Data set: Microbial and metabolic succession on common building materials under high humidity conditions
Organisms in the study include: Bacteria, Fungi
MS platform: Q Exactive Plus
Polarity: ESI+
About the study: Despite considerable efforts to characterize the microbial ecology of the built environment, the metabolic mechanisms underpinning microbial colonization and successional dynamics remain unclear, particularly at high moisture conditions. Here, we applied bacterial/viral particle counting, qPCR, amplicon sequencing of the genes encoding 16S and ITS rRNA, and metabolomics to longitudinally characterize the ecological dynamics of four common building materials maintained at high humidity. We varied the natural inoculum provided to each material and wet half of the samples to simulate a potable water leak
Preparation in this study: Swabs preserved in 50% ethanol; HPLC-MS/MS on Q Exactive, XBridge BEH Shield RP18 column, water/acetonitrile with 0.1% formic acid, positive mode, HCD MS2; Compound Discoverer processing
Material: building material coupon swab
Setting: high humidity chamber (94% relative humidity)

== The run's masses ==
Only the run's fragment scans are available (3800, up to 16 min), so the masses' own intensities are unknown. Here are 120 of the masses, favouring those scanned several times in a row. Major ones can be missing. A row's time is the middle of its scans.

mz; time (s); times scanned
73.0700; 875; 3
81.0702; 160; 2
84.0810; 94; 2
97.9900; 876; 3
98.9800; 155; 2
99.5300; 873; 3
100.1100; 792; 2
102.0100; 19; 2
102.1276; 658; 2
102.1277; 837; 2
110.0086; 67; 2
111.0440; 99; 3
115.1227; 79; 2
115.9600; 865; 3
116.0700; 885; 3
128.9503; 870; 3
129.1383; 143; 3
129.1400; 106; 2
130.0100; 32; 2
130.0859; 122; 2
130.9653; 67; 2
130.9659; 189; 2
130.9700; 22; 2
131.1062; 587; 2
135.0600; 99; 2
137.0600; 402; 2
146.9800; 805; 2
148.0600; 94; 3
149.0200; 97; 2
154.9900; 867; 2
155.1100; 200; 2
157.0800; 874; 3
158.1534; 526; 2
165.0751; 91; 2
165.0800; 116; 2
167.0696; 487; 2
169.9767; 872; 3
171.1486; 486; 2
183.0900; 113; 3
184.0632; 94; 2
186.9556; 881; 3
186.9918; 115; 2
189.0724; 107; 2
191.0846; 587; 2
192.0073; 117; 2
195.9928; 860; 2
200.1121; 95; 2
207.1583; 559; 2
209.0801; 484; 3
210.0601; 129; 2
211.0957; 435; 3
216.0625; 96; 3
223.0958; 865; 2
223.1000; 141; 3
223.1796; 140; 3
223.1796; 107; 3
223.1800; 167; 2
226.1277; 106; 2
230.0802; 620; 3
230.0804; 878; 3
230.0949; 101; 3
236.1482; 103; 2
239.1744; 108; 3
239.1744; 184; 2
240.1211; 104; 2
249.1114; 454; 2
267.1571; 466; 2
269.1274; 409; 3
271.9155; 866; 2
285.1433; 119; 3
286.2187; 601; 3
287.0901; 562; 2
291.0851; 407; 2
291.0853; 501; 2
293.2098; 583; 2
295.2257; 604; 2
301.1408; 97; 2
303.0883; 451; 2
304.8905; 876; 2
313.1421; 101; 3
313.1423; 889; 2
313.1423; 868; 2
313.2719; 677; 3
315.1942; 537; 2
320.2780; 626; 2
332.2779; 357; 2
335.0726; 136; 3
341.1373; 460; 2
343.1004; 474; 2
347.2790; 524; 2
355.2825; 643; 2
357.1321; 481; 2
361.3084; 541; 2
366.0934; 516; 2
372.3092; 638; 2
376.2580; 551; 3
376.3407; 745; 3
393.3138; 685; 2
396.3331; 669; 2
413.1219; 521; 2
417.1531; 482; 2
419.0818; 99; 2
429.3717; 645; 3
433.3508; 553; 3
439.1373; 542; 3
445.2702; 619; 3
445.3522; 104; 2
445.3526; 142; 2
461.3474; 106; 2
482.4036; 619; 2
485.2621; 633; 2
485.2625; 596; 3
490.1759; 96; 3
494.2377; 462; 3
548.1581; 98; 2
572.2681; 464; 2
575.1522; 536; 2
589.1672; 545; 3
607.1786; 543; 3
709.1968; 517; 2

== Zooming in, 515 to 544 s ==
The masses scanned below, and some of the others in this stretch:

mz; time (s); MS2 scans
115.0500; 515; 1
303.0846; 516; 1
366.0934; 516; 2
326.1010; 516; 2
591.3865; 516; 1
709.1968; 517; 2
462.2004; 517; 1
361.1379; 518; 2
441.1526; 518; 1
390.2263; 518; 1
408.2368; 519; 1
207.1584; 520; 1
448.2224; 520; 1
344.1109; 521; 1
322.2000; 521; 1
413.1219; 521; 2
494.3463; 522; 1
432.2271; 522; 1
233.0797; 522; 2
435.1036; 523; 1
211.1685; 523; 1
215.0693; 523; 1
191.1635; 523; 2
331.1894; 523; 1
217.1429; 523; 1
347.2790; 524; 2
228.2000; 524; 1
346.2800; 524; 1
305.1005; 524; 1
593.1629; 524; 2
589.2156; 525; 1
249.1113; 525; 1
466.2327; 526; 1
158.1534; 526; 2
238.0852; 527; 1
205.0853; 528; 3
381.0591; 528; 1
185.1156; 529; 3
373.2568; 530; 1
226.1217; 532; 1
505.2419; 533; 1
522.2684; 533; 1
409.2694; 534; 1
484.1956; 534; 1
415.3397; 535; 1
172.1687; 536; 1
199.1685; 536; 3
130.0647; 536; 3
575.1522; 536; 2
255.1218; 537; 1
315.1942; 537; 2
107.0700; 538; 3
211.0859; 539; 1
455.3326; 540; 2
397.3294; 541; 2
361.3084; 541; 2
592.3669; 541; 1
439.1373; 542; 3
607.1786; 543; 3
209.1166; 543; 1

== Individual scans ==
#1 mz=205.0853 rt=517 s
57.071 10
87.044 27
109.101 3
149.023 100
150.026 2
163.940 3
The ion is C12H13O3+.
Annotated peaks: 57.071: C4H9+ (C8H4O3 lost); 87.044: C4H7O2+ (C8H6O lost); 149.023: C8H5O3+ (C4H8 lost)

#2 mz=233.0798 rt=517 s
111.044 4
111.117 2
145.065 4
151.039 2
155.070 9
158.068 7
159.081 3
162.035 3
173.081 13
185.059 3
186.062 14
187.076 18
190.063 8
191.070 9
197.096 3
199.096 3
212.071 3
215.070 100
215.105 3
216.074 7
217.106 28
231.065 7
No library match. Tentative formulas, best first: C13H13O4+ 0.97. The first would be C13H12O4 as [M+H]+. Assuming C13H13O4+: assigned ions: 215.070 C13H11O3+, 191.070 C11H11O3+. Losses from the precursor: H2O to 215.070.

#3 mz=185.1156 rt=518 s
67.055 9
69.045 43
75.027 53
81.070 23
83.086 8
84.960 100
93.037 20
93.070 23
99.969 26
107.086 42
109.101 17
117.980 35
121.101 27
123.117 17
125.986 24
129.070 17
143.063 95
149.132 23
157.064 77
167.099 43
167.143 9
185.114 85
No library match. Formula: undetermined. Losses from the precursor: CH2O2 + H2O to 121.101. Low-mass fragments fit 123.117 C9H15+, 121.101 C9H13+, 109.101 C8H13+, 107.086 C8H11+, 93.070 C7H9+, 83.086 C6H11+.

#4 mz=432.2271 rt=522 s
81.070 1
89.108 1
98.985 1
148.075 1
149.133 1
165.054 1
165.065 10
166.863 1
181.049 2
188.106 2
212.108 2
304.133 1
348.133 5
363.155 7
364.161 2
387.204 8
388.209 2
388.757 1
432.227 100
The ion is C26H30N3O3+.
Annotated peaks: 81.070: C6H9+; 148.075: C9H10NO+; 165.054: C9H9O3+; 165.065: C8H9N2O2+; 188.106: C12H14NO+; 212.108: C14H14NO+; 304.133: C20H18NO2+ (C6H12N2O lost); 348.133: C20H18N3O3+ (C6H12 lost); 363.155: C21H21N3O3+•; 387.204: C25H27N2O2+ (CH3NO lost); 432.227: C26H30N3O3+ precursor

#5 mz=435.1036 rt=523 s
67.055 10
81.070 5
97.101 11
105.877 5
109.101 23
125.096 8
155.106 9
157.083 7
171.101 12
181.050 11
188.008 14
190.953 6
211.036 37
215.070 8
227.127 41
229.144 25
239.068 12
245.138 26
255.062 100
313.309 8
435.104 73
[M+Na]+ of C22H20O8; a weak lead is CC=CC1=CC2=CC(=O)C(C)(OC(=O)c3c(OC)cc(O)cc3OC)C(=O)C2=CO1 or something close to it. Likely class: Azaphilones.
Chance of each structure for C22H20O8 [M+Na]+: CC=CC1=CC2=CC(=O)C(C)(OC(=O)c3c(OC)cc(O)cc3OC)C(=O)C2=CO1: 0.24; 4'-hydroxy-3'-methoxy-(S)-mitorubrin, CC=CC1=CC2=CC(=O)C(C)(OC(=O)c3c(C)cc(O)c(O)c3OC)C(=O)C2=CO1: 0.15; 6'-hydroxy-3'-methoxy-mitorubrin, CC=CC1=CC2=CC(=O)C(C)(OC(=O)c3c(OC)cc(O)c(O)c3C)C(=O)C2=CO1: 0.04; none of these: 0.57
Annotated peaks: 67.055: C5H7+; 81.070: C6H9+; 97.101: C7H13+; 109.101: C8H13+; 125.096: C8H13O+; 181.050: C9H9O4+; 188.008: C8H5NaO4+•; 211.036: C11H8NaO3+; 215.070: C13H11O3+; 239.068: C13H12NaO3+ (C9H8O5 lost); 255.062: C13H12NaO4+ (C9H8O4 lost); 435.104: C22H20NaO8+ precursor

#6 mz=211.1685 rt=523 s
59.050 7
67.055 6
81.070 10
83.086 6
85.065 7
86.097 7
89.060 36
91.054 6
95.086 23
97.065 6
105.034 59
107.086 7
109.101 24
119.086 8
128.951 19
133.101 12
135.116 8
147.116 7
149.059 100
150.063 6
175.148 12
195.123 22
Likely formula C13H22O2 ([M+H]+, ion C13H23O2+).

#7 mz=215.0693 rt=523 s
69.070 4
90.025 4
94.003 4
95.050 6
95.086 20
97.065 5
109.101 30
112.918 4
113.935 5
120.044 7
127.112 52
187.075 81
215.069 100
Ion formula probably C13H11O3+.

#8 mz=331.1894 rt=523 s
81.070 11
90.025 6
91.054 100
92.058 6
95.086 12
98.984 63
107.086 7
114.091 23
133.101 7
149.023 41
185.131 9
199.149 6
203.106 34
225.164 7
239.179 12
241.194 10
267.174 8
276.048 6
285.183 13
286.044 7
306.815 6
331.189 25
The ion is C20H27O4+.
Annotated peaks: 81.070: C6H9+; 91.054: C7H7+; 95.086: C7H11+; 107.086: C8H11+; 133.101: C10H13+ (C10H14O4 lost); 149.023: C8H5O3+ (C12H22O lost); 203.106: C13H15O2+ (C7H12O2 lost); 225.164: C17H21+ (C3H6O4 lost); 239.179: C18H23+ (C2H4O4 lost); 241.194: C18H25+ (C2H2O4 lost); 267.174: C19H23O+ (CH2O2 + H2O lost); 285.183: C19H25O2+ (CH2O2 lost); 331.189: C20H27O4+ precursor

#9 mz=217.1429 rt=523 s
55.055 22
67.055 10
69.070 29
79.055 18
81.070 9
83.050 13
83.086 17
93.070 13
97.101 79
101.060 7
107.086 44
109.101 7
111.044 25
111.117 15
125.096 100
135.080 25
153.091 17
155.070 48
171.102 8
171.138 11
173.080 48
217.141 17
[M+H]+ of C11H20O4; a weak lead is 10-Methoxy-10-oxodecanoic acid, COC(=O)CCCCCCCCC(=O)O or something close to it.
Annotated peaks: 55.055: C4H7+ (C7H14O4 lost); 67.055: C5H7+ (C6H14O4 lost); 69.070: C5H9+ (C6H12O4 lost); 79.055: C6H7+; 81.070: C6H9+ (C5H12O4 lost); 83.050: C5H7O+ (C6H14O3 lost); 83.086: C6H11+ (C5H10O4 lost); 93.070: C7H9+; 97.101: C7H13+ (C4H8O4 lost); 101.060: C5H9O2+ (C6H12O2 lost); 107.086: C8H11+; 109.101: C8H13+ (C3H8O4 lost); 111.044: C6H7O2+; 111.117: C8H15+ (C3H6O4 lost); 125.096: C8H13O+ (C3H8O3 lost); 135.080: C9H11O+; 153.091: C9H13O2+; 155.070: C8H11O3+; 171.102: C9H15O3+ (C2H6O lost); 171.138: C10H19O2+ (CH2O2 lost); 173.080: C8H13O4+ (C3H8 lost); 217.141: C11H21O4+ precursor

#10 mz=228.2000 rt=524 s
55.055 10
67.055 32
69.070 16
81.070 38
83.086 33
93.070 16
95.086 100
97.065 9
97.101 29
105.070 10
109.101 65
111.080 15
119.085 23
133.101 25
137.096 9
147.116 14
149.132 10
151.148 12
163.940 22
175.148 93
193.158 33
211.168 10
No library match. Formula: undetermined.

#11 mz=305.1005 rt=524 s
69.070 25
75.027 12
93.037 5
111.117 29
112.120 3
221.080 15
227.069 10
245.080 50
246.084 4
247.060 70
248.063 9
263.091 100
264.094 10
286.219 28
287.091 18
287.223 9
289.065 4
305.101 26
[M+H]+ of C16H16O6; best candidate, uncertain: COc1cc(OC)c2c(O)c3c(cc2c1)OC(C)(O)CC3=O.
Chance of each structure for C16H16O6 [M+H]+: COc1cc(OC)c2c(O)c3c(cc2c1)OC(C)(O)CC3=O: 0.53; none of these: 0.47
Annotated peaks: 69.070: C5H9+; 221.080: C12H13O4+ (C4H4O2 lost); 227.069: C14H11O3+ (C2H6O3 lost); 245.080: C14H13O4+ (C2H4O2 lost); 247.060: C13H11O5+ (C3H6O lost); 263.091: C14H15O5+ (C2H2O lost); 287.091: C16H15O5+ (H2O lost); 305.101: C16H17O6+ precursor

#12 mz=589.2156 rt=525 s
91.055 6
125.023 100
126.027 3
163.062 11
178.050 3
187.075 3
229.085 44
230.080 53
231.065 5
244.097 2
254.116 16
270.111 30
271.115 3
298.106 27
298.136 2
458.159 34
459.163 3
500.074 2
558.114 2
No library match. Tentative formulas, best first: C32H33N2O9+ 0.10. Low-mass fragments fit 91.055 C7H7+.

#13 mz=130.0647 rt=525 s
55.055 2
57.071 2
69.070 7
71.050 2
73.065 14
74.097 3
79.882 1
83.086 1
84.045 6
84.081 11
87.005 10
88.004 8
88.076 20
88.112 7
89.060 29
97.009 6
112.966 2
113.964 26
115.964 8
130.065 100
Ion formula probably C9H8N+. This spectrum alone may not be enough to confirm it.

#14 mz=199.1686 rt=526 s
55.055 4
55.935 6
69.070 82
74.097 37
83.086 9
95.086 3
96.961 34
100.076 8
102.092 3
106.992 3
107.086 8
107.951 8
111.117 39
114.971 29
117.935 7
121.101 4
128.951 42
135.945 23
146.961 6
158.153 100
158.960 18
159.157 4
Likely formula C12H22O2 ([M+H]+, ion C12H23O2+). Much of the strong signal is not assigned to this ion.

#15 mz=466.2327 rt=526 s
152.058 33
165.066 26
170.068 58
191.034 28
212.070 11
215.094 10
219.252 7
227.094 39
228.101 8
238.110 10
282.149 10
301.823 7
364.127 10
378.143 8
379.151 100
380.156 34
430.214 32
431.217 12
[M+H]+ of C26H31N3O5; probably Speramide B, C=CC(C)(C)C12Nc3c(ccc4c3C=CC(C)(C)O4)C1(O)CC1C(=O)N3CCCC3(O)C(=O)N12 or a near isomer. Likely class: Indoles and derivatives.
Chance of each structure for C26H31N3O5 [M+H]+: Speramide B, C=CC(C)(C)C12Nc3c(ccc4c3C=CC(C)(C)O4)C1(O)CC1C(=O)N3CCCC3(O)C(=O)N12: 0.31; C=CC(C)(C)C12Nc3cc4c(cc3C1(O)CC1C(=O)N3CCCC3(O)C(=O)N12)C=CC(C)(C)O4 (in silico): 0.06; Asperversiamide I, C=CC(C)(C)C12Nc3cc4c(cc3C1(O)CC1(NC(=O)C3CCCN3C1=O)O2)C=CC(C)(C)O4: 0.04; C=CC(C)(C)C12Nc3c(ccc4c3OC(C)(C)C=C4)C1(O)CC1C(=O)N3CCCC3(O)C(=O)N12 (in silico): 0.03; none of these: 0.56
Annotated peaks: 152.058: C7H8N2O2+•; 165.066: C8H9N2O2+; 170.068: C7H10N2O3+•; 191.034: C10H7O4+; 212.070: C13H10NO2+; 227.094: C14H13NO2+•; 228.101: C14H14NO2+; 238.110: C15H14N2O+•; 282.149: C18H20NO2+ (C8H12N2O3 lost); 364.127: C20H18N3O4+ (C6H14O lost); 378.143: C21H20N3O4+ (C5H12O lost); 379.151: C21H21N3O4+•; 430.214: C26H28N3O3+ (2 H2O lost)

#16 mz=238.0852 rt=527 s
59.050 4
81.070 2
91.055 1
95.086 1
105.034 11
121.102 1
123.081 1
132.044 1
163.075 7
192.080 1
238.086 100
The ion is C15H12NO2+.

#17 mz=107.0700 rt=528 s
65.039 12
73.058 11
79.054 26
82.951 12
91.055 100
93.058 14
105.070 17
The ion is C4H11O3+. This scan alone may not settle the call. Much of the strong signal is not assigned to this ion.

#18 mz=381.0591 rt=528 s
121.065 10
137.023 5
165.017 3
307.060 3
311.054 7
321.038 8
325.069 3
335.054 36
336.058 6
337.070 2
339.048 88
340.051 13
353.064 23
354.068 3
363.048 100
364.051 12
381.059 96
Likely formula C20H12O8 ([M+H]+, ion C20H13O8+).
Annotated peaks: 137.023: C7H5O3+; 311.054: C17H11O6+ (C3H2O2 lost); 335.054: C19H11O6+ (CH2O2 lost); 339.048: C18H11O7+ (C2H2O lost); 353.064: C19H13O7+ (CO lost); 363.048: C20H11O7+ (H2O lost); 381.059: C20H13O8+ precursor

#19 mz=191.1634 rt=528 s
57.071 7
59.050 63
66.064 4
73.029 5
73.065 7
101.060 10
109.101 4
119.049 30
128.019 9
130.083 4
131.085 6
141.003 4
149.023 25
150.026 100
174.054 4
Ion formula probably C10H23O3+. Much of the strong signal is not assigned to this ion.

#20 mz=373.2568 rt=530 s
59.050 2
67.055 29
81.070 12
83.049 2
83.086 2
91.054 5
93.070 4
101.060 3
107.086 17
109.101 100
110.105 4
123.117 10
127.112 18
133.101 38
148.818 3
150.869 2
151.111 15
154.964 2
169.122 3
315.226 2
The ion is C20H37O6+.
Chance of each structure: verbalactone, CCCCCC1CC(O)CC(=O)OC(CCCCC)CC(O)CC(=O)O1 as [M+H]+: 0.09; 4-Hydroxy-10-methyl-2-oxecanone, CC1CCCCCC(O)CC(=O)O1 as [2M+H]+: 0.04; 4-hydroxy-6-(3-methylbutyl)oxan-2-one, CC(C)CCC1CC(O)CC(=O)O1 as [2M+H]+: 0.04; 4-hydroxy-6-pentyloxan-2-one, CCCCCC1CC(O)CC(=O)O1 as [2M+H]+: 0.03; none of these: 0.80
Annotated peaks: 67.055: C5H7+; 81.070: C6H9+; 91.054: C7H7+; 93.070: C7H9+; 107.086: C8H11+; 109.101: C8H13+; 123.117: C9H15+; 127.112: C8H15O+; 133.101: C10H13+; 151.111: C10H15O+

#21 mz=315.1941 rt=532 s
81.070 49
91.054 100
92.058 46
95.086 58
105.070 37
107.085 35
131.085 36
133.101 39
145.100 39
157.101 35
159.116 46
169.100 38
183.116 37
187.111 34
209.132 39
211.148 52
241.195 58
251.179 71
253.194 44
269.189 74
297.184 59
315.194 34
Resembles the [M+H-H2O]+ spectrum of a known compound (CC1(C(=O)O)CCCC2(C)C1CCC13CC(CCC21)C1(CO)OC31, m/z 317.2111); the precursor differs by -H2. Ion formula C20H27O3+. The link is tentative.
Annotated peaks: 81.070: C6H9+; 91.054: C7H7+; 95.086: C7H11+; 105.070: C8H9+; 107.085: C8H11+; 131.085: C10H11+ (C10H16O3 lost); 133.101: C10H13+ (C10H14O3 lost); 145.100: C11H13+ (C9H14O3 lost); 157.101: C12H13+ (C8H14O3 lost); 159.116: C12H15+ (C8H12O3 lost); 169.100: C13H13+ (C7H14O3 lost); 183.116: C14H15+ (C6H12O3 lost); 187.111: C13H15O+ (C7H12O2 lost); 209.132: C16H17+ (C4H10O3 lost); 211.148: C16H19+ (C4H8O3 lost); 241.195: C18H25+ (C2H2O3 lost); 251.179: C19H23+ (CH2O2 + H2O lost); 253.194: C19H25+ (CH2O3 lost); 269.189: C19H25O+ (CH2O2 lost); 297.184: C20H25O2+ (H2O lost); 315.194: C20H27O3+ precursor

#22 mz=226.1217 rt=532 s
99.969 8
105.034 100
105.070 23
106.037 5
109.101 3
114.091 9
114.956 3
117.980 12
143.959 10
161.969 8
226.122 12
The ion is C15H16NO+. Likely class: Benzene and substituted derivatives.
Annotated peaks: 105.034: C7H5O+ (C8H11N lost); 105.070: C8H9+ (C7H7NO lost); 226.122: C15H16NO+ precursor

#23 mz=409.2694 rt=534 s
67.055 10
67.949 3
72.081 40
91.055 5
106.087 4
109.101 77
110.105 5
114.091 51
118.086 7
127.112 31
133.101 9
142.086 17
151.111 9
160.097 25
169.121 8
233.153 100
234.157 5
Likely formula C22H33NO5 ([M+NH4]+, ion C22H37N2O5+).
Chance of each structure for C22H33NO5 [M+NH4]+: Purpuride, CC(=O)NC(C(=O)OC1CCC(C)(C)C2CCC3=C(COC3=O)C12C)C(C)C: 0.24; none of these: 0.76
Annotated peaks: 67.055: C5H7+; 72.081: C4H10N+; 91.055: C7H7+; 109.101: C8H13+; 114.091: C6H12NO+; 118.086: C5H12NO2+; 127.112: C8H15O+; 133.101: C10H13+; 142.086: C7H12NO2+; 151.111: C10H15O+; 160.097: C7H14NO3+; 169.121: C10H17O2+; 233.153: C15H21O2+ (C7H16N2O3 lost)

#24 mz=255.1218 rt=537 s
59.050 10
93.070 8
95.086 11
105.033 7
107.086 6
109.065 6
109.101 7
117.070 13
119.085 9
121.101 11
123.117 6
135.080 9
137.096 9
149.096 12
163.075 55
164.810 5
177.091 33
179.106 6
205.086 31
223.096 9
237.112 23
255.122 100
Likely formula C13H18O5 ([M+H]+, ion C13H19O5+).
Annotated peaks: 59.050: C3H7O+ (C10H12O4 lost); 93.070: C7H9+ (C6H10O5 lost); 95.086: C7H11+ (C6H8O5 lost); 105.033: C7H5O+ (C6H14O4 lost); 107.086: C8H11+ (C5H8O5 lost); 109.065: C7H9O+ (C6H10O4 lost); 109.101: C8H13+ (C5H6O5 lost); 117.070: C9H9+ (C4H10O5 lost); 119.085: C9H11+ (C4H8O5 lost); 121.101: C9H13+ (C4H6O5 lost); 123.117: C9H15+ (C4H4O5 lost); 135.080: C9H11O+ (C4H8O4 lost); 137.096: C9H13O+ (C4H6O4 lost); 149.096: C10H13O+ (C3H6O4 lost); 163.075: C10H11O2+ (C3H8O3 lost); 177.091: C11H13O2+ (C2H6O3 lost); 179.106: C11H15O2+ (C2H4O3 lost); 205.086: C12H13O3+; 223.096: C12H15O4+ (CH4O lost); 237.112: C13H17O4+ (H2O lost); 255.122: C13H19O5+ precursor

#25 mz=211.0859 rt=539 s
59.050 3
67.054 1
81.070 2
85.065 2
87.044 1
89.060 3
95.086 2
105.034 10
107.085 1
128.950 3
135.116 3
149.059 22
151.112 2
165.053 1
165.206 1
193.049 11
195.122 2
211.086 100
Ion formula probably C13H11N2O+. This spectrum alone may not be enough to confirm it.

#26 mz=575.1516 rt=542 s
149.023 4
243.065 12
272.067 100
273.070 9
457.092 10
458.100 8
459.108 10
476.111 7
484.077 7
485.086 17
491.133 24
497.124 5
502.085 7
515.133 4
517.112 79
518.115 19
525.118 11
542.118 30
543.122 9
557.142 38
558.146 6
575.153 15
The ion is C31H27O11+. Likely class: Naphthopyrans.
Annotated peaks: 149.023: C8H5O3+; 243.065: C14H11O4+; 272.067: C15H12O5+•; 457.092: C26H17O8+ (C5H10O3 lost); 459.108: C26H19O8+ (C5H8O3 lost); 485.086: C27H17O9+ (C4H10O2 lost); 491.133: C27H23O9+ (C4H4O2 lost); 497.124: C29H21O8+ (C2H6O3 lost); 515.133: C29H23O9+ (C2H4O2 lost); 517.112: C28H21O10+ (C3H6O lost); 525.118: C30H21O9+; 542.118: C30H22O10+•; 557.142: C31H25O10+ (H2O lost); 575.153: C31H27O11+ precursor

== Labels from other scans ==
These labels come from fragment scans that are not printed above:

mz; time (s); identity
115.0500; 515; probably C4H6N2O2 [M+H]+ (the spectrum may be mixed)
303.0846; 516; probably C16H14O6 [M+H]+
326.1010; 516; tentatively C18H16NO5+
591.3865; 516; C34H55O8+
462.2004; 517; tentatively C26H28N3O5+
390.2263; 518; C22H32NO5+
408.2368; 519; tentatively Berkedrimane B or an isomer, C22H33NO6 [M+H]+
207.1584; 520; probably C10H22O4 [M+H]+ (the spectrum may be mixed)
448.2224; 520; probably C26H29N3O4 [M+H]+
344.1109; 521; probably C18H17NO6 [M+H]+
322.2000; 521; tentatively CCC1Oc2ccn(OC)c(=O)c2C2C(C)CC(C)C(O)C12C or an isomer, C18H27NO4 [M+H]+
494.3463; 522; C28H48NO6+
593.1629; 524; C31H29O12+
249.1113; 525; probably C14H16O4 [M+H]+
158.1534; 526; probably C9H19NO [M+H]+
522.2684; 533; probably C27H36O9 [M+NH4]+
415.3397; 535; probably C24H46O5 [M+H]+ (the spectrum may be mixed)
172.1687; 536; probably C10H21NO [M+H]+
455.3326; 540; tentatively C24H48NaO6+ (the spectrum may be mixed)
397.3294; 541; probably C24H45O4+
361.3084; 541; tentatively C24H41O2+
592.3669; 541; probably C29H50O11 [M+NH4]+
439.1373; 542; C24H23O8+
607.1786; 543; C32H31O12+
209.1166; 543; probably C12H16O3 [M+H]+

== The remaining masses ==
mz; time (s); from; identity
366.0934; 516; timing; probably [M+Na]+ of the molecule that gives 344.1109 (C18H17NO6)
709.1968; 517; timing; probably [2M+Na]+ of the molecule that gives 344.1109 (C18H17NO6)
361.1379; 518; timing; probably [M+NH4]+ of the molecule that gives 344.1109 (C18H17NO6)
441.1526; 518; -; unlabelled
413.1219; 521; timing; probably [M+H]+ of the molecule that gives 435.1036 (C22H20O8)
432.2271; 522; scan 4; C26H30N3O3+
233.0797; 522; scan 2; unlabelled
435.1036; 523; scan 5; tentatively CC=CC1=CC2=CC(=O)C(C)(OC(=O)c3c(OC)cc(O)cc3OC)C(=O)C2=CO1 or an isomer, C22H20O8 [M+Na]+
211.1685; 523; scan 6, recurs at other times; probably C13H22O2 [M+H]+ (perhaps background, or a peak's tail)
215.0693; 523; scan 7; tentatively C13H11O3+
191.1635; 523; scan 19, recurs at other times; tentatively C10H23O3+ (the spectrum may be mixed) (perhaps background, or a peak's tail)
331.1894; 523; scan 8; C20H27O4+
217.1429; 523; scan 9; tentatively 10-Methoxy-10-oxodecanoic acid or an isomer, C11H20O4 [M+H]+, usually a lab contaminant
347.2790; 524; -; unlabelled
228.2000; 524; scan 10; unlabelled
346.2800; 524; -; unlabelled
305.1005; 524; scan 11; tentatively COc1cc(OC)c2c(O)c3c(cc2c1)OC(C)(O)CC3=O, C16H16O6 [M+H]+
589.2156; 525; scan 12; unlabelled
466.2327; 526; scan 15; likely Speramide B or an isomer, C26H31N3O5 [M+H]+
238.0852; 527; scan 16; probably C15H12NO2+
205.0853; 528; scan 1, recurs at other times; C12H13O3+ (perhaps background, or a peak's tail)
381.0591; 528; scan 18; probably C20H12O8 [M+H]+
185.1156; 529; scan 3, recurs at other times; unlabelled (perhaps background, or a peak's tail)
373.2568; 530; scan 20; C20H37O6+
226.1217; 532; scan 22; C15H16NO+
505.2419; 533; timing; probably [M+H]+ of the molecule that gives 522.2684 (C27H36O9)
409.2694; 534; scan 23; probably C22H33NO5 [M+NH4]+
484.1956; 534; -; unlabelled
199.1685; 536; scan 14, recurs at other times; probably C12H22O2 [M+H]+ (the spectrum may be mixed) (perhaps background, or a peak's tail)
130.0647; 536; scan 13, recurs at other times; tentatively C9H8N+ (perhaps background, or a peak's tail)
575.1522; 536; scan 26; C31H27O11+
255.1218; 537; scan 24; probably C13H18O5 [M+H]+
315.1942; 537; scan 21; C20H27O3+
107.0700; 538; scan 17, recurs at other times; probably C4H11O3+ (the spectrum may be mixed) (perhaps background, or a peak's tail)
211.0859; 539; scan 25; tentatively C13H11N2O+

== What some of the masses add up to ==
- At 521 s, 4 masses probably come from one molecule, C18H17NO6: 344.1109 [M+H]+, 366.0934 [M+Na]+, 361.1379 [M+NH4]+ and 709.1968 [2M+Na]+.
- At 523 s, 2 masses probably come from one molecule, tentatively CC=CC1=CC2=CC(=O)C(C)(OC(=O)c3c(OC)cc(O)cc3OC)C(=O)C2=CO1 or an isomer (C22H20O8): 435.1036 [M+Na]+ and 413.1219 [M+H]+.
- At 533 s, 2 masses probably come from one molecule, C27H36O9: 522.2684 [M+NH4]+ and 505.2419 [M+H]+.